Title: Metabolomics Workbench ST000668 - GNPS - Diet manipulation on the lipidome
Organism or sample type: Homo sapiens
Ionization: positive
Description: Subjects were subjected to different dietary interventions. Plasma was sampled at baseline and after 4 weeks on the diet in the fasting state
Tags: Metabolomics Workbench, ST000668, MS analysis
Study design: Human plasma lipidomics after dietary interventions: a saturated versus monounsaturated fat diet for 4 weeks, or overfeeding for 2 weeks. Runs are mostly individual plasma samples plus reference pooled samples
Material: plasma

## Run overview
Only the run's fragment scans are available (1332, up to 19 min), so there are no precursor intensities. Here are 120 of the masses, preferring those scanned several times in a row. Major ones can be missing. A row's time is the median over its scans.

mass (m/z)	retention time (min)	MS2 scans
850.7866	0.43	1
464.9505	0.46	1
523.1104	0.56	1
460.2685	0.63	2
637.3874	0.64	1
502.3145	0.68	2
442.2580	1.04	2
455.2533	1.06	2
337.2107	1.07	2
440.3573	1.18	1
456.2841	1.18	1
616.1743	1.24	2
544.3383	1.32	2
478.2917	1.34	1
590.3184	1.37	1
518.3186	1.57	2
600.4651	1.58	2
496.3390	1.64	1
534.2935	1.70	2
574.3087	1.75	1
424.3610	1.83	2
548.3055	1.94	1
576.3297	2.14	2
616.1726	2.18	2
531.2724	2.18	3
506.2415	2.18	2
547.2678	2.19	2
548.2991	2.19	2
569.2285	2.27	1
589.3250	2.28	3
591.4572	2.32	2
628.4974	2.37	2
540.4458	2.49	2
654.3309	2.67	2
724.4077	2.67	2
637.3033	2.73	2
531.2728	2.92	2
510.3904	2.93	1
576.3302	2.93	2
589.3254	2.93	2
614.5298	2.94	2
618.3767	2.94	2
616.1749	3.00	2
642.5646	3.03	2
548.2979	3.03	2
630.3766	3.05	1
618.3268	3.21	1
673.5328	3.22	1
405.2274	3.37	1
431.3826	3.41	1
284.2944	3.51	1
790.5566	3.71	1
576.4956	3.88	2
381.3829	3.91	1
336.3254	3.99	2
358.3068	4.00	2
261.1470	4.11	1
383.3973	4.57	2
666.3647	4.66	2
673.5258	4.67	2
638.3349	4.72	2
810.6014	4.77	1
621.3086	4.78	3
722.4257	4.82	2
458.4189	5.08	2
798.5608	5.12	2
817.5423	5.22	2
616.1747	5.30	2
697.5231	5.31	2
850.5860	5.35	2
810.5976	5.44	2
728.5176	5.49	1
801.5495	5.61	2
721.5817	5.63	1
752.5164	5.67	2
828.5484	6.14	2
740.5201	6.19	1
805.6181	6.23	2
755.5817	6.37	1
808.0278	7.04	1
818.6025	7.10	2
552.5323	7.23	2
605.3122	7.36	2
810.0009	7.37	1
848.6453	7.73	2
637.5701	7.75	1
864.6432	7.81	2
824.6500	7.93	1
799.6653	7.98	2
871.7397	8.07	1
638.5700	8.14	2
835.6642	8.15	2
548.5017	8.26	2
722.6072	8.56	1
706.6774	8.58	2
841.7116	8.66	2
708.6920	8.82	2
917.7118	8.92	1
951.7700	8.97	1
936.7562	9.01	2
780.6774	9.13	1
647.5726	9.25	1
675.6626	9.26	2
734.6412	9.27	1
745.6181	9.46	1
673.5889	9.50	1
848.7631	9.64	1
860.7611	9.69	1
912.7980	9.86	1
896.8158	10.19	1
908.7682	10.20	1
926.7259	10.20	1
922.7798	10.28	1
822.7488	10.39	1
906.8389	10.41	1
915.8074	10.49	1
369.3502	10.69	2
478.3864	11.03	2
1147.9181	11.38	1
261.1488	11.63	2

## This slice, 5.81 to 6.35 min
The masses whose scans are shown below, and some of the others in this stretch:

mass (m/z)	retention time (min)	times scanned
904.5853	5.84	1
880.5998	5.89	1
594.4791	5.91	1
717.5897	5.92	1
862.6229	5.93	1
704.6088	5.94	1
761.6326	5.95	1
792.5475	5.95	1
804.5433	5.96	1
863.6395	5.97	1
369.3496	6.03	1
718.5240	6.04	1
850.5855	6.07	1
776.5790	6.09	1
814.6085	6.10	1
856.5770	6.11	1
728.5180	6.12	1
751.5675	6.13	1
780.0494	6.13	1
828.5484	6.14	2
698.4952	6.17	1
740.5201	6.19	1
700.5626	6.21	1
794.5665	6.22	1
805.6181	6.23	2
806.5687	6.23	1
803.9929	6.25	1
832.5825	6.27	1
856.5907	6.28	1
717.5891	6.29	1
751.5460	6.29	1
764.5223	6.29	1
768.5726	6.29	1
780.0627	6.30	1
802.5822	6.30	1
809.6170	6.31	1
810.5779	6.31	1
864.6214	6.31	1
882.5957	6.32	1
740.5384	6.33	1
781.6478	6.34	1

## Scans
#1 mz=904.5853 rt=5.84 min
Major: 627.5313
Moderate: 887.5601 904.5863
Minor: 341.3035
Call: Ion C47H87NO13P+, likely [M+NH4]+ of C47H83O13P; structure open.
Peaks:
  341.3035 C21H41O3+
  627.5313 C41H71O4+
  887.5601 C47H84O13P+ loss of NH3
  904.5863 C47H87NO13P+ (precursor)

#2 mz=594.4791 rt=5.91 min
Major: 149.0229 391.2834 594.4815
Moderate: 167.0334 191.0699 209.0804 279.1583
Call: Ranked ion formulas (unconfirmed): C32H69NO6P+ 0.08. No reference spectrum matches.

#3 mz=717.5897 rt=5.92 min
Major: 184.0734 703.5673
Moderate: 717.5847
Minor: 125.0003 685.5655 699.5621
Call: sphingomyelin; SM 35:1;O2; C40H81N2O6P; [M+H]+.
Peaks:
  184.0734 C5H15NO4P+
  717.5847 C40H82N2O6P+ (precursor)

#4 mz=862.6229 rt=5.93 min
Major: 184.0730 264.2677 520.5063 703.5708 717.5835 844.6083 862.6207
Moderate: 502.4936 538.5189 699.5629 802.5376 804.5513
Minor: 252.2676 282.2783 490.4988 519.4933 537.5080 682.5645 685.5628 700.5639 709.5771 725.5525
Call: Neutral losses: C12H20O10 to 538.5189. No confident formula. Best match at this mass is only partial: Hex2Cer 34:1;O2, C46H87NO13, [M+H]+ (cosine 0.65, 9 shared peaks). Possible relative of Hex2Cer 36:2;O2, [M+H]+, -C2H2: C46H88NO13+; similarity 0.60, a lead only.

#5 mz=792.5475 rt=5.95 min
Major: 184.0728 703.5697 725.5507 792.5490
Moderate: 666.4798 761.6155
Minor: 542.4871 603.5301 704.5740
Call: Best ion formula, uncertain: C45H79NO8P+.

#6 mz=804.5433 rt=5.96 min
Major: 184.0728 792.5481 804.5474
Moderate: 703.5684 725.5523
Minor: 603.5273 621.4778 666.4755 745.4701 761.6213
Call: Probably PC 38:7, C46H78NO8P, as [M+H]+. A better scan would help confirm this.
Peaks:
  184.0728 C5H15NO4P+
  703.5684 C43H78NO4P+•
  804.5474 C46H79NO8P+ (precursor)

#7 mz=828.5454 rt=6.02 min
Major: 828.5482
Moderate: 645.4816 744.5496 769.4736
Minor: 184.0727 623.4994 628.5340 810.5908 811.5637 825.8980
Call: Ion C46H80NNaO8P+, likely [M+Na]+ of C46H80NO8P; structure open. Likely class: Glycerophospholipids.
Peaks:
  769.4736 C43H71NaO8P+ loss of C3H9N
  828.5482 C46H80NNaO8P+ (precursor)

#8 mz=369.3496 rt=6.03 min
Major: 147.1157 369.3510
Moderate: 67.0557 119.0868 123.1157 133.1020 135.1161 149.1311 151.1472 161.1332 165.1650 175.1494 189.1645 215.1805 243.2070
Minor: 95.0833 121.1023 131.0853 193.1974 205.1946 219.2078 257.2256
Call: The ion is C27H45+. Likely class: Steroids and steroid derivatives.
Peaks:
  123.1157 C9H15+
  131.0853 C10H11+
  133.1020 C10H13+
  135.1161 C10H15+
  147.1157 C11H15+
  151.1472 C11H19+
  161.1332 C12H17+
  189.1645 C14H21+ loss of C13H24
  205.1946 C15H25+ loss of C12H20
  215.1805 C16H23+ loss of C11H22
  257.2256 C19H29+ loss of C8H16
  369.3510 C27H45+ (precursor)

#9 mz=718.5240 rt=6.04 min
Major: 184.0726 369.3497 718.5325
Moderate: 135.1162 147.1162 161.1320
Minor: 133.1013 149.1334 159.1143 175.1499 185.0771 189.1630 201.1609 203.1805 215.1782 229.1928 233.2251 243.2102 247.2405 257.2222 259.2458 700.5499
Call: By mass alone: 161.1320 C12H17+, 147.1162 C11H15+, 135.1162 C10H15+. No confident formula. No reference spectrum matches.

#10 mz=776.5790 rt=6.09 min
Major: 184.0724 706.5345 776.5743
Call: Best ion formula, uncertain: C42H83NO9P+. A better scan would help confirm this.
Peaks:
  184.0724 C5H15NO4P+
  706.5345 C38H77NO8P+ loss of C4H6O
  776.5743 C42H83NO9P+ (precursor)

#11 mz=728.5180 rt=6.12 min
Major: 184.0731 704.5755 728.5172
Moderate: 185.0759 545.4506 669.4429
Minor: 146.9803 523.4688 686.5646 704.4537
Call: The ion is C40H75NO8P+.

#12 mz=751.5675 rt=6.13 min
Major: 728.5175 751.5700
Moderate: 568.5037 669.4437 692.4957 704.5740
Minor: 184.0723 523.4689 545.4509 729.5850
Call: The ion is C41H81N2NaO6P+.

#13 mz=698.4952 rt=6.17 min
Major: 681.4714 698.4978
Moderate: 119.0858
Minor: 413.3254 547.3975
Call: Best ion formula, uncertain: C42H68NO7+.
Peaks:
  119.0858 C9H11+
  681.4714 C42H65O7+ loss of NH3
  698.4978 C42H68NO7+ (precursor)
Candidates for C42H64O7 [M+NH4]+, with the chance of each:
  CCCCCCCCCCCCCCCCCC(=O)OCC(O)C1OC(c2ccc(C)c(C)c2)OC2COC(c3ccc(C)c(C)c3)OC21, p=14%
  something else, p=86%

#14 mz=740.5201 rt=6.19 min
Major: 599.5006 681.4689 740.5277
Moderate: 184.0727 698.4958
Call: The ion is best explained as C41H75NO8P+.
Peaks:
  184.0727 C5H15NO4P+
  599.5006 C39H67O4+ loss of C2H8NO4P
  681.4689 C38H68NO7P+•
  740.5277 C41H75NO8P+ (precursor)

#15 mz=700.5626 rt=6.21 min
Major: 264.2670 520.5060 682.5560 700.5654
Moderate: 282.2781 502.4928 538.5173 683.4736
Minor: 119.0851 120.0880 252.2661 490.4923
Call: Formula only (level 4): ion C40H79NO6P+; adduct uncertain.
Peaks:
  119.0851 C9H11+
  264.2670 C18H34N+
  282.2781 C18H36NO+
  520.5060 C34H66NO2+ loss of C6H13O4P
  538.5173 C34H68NO3+ loss of C6H11O3P
  682.5560 C40H77NO5P+ loss of H2O
  700.5654 C40H79NO6P+ (precursor)

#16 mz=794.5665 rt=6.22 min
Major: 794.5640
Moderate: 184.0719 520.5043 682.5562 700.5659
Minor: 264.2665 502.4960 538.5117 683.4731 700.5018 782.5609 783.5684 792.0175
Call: Best ion formula, uncertain: C45H81NO8P+. Likely class: Glycerophospholipids.
Peaks:
  184.0719 C5H15NO4P+
  264.2665 C18H34N+
  502.4960 C34H64NO+
  794.5640 C45H81NO8P+ (precursor)

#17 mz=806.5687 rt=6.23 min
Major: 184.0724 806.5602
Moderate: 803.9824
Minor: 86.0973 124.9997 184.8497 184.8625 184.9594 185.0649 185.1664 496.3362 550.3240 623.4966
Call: [M+H]+ of PC 38:6, C46H80NO8P (rule-based lipid annotation). Sum composition; the individual chains are not resolved.
Peaks:
  124.9997 C2H6O4P+
  184.0724 C5H15NO4P+
  496.3362 C24H51NO7P+
  806.5602 C46H81NO8P+ (precursor)

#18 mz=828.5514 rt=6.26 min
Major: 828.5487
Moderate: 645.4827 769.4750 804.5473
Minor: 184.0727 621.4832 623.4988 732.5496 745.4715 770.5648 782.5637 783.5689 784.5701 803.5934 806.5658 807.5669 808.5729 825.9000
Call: Probably PC 38:6, C46H80NO8P, as [M+Na]+. Another ion of the same compound would help confirm this.
Peaks:
  745.4715 C41H71NaO8P+ loss of C5H9N
  769.4750 C43H71NaO8P+ loss of C3H9N
  828.5487 C46H80NNaO8P+ (precursor)

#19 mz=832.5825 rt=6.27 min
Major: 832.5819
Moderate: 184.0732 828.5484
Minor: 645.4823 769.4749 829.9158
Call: [M+H]+ of PC 40:7, C48H82NO8P (rule-based lipid annotation).
Peaks:
  184.0732 C5H15NO4P+
  645.4823 C36H70O7P+ loss of C12H13NO
  832.5819 C48H83NO8P+ (precursor)

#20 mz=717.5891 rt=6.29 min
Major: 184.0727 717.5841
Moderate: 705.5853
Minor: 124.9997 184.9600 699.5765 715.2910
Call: sphingomyelin; SM 35:1;O2; C40H81N2O6P; [M+H]+.
Peaks:
  184.0727 C5H15NO4P+
  699.5765 C40H80N2O5P+ loss of H2O
  717.5841 C40H82N2O6P+ (precursor)

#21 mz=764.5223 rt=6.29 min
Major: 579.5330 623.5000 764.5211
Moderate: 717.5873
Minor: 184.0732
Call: Best ion formula, uncertain: C43H75NO8P+. A better scan would help confirm this.

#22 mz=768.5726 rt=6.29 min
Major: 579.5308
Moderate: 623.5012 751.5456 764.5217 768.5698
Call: Fragments are those of a phosphatidylglycerol (or its isomer BMP). Mass fits PG 34:0, C40H79O10P, as [M+NH4]+.
Peaks:
  579.5308 C37H71O4+
  623.5012 C34H72O7P+ loss of C6H11NO3
  751.5456 C40H80O10P+ loss of NH3
  768.5698 C40H83NO10P+ (precursor)

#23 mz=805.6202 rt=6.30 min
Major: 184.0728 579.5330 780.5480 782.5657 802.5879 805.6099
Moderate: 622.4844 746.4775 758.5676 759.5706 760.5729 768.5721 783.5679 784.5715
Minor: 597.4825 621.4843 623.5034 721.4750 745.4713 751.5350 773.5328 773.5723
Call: Best ion formula, uncertain: C47H86N2O6P+.

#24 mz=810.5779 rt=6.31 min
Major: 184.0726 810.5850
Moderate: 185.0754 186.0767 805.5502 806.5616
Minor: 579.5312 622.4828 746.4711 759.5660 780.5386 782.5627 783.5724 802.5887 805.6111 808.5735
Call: Best ion formula, uncertain: C47H82NNaO6P+. Another ion of the same compound would help confirm this.

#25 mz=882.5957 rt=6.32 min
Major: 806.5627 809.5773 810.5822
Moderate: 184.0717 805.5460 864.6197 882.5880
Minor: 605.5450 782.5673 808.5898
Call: Best ion formula, uncertain: C52H85NO8P+.
Peaks:
  806.5627 C46H81NO8P+ loss of C6H4

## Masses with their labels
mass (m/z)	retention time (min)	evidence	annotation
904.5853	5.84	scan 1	probably C47H83O13P [M+NH4]+
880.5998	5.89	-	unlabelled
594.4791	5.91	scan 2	unlabelled
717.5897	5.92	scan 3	SM 35:1;O2, C40H81N2O6P [M+H]+
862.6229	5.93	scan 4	unlabelled
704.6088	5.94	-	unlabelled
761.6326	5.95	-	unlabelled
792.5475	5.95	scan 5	tentatively C45H79NO8P+
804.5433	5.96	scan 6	likely PC 38:7, C46H78NO8P [M+H]+
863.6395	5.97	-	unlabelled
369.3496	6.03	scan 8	C27H45+
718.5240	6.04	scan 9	unlabelled
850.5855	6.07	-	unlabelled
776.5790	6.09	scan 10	tentatively C42H83NO9P+
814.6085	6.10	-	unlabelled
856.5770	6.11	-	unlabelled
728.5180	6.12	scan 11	probably C40H75NO8P+
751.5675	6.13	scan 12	probably C41H81N2NaO6P+
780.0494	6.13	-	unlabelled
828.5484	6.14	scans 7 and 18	likely PC 38:6, C46H80NO8P [M+Na]+
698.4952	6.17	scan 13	tentatively C42H68NO7+
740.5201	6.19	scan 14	C41H75NO8P+
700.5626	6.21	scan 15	C40H79NO6P+
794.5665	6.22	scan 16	tentatively C45H81NO8P+
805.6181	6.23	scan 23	tentatively C47H86N2O6P+
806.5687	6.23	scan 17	PC 38:6, C46H80NO8P [M+H]+
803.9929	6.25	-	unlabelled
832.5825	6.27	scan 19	PC 40:7, C48H82NO8P [M+H]+
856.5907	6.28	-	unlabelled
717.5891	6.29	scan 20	SM 35:1;O2, C40H81N2O6P [M+H]+
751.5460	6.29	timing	probably [M+H]+ of the molecule that gives 768.5726 (PG 34:0 or its isomer BMP)
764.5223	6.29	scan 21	tentatively C43H75NO8P+
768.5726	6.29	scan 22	PG 34:0 or its isomer BMP, C40H79O10P [M+NH4]+
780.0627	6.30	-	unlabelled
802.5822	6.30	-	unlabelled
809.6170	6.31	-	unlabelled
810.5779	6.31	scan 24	tentatively C47H82NNaO6P+
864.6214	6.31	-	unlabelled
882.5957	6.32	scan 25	tentatively C52H85NO8P+
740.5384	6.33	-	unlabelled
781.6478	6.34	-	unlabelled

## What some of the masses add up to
- At 6.29 min, 2 masses probably come from one molecule, PG 34:0 or its isomer BMP (C40H79O10P): 768.5726 [M+NH4]+ and 751.5460 [M+H]+.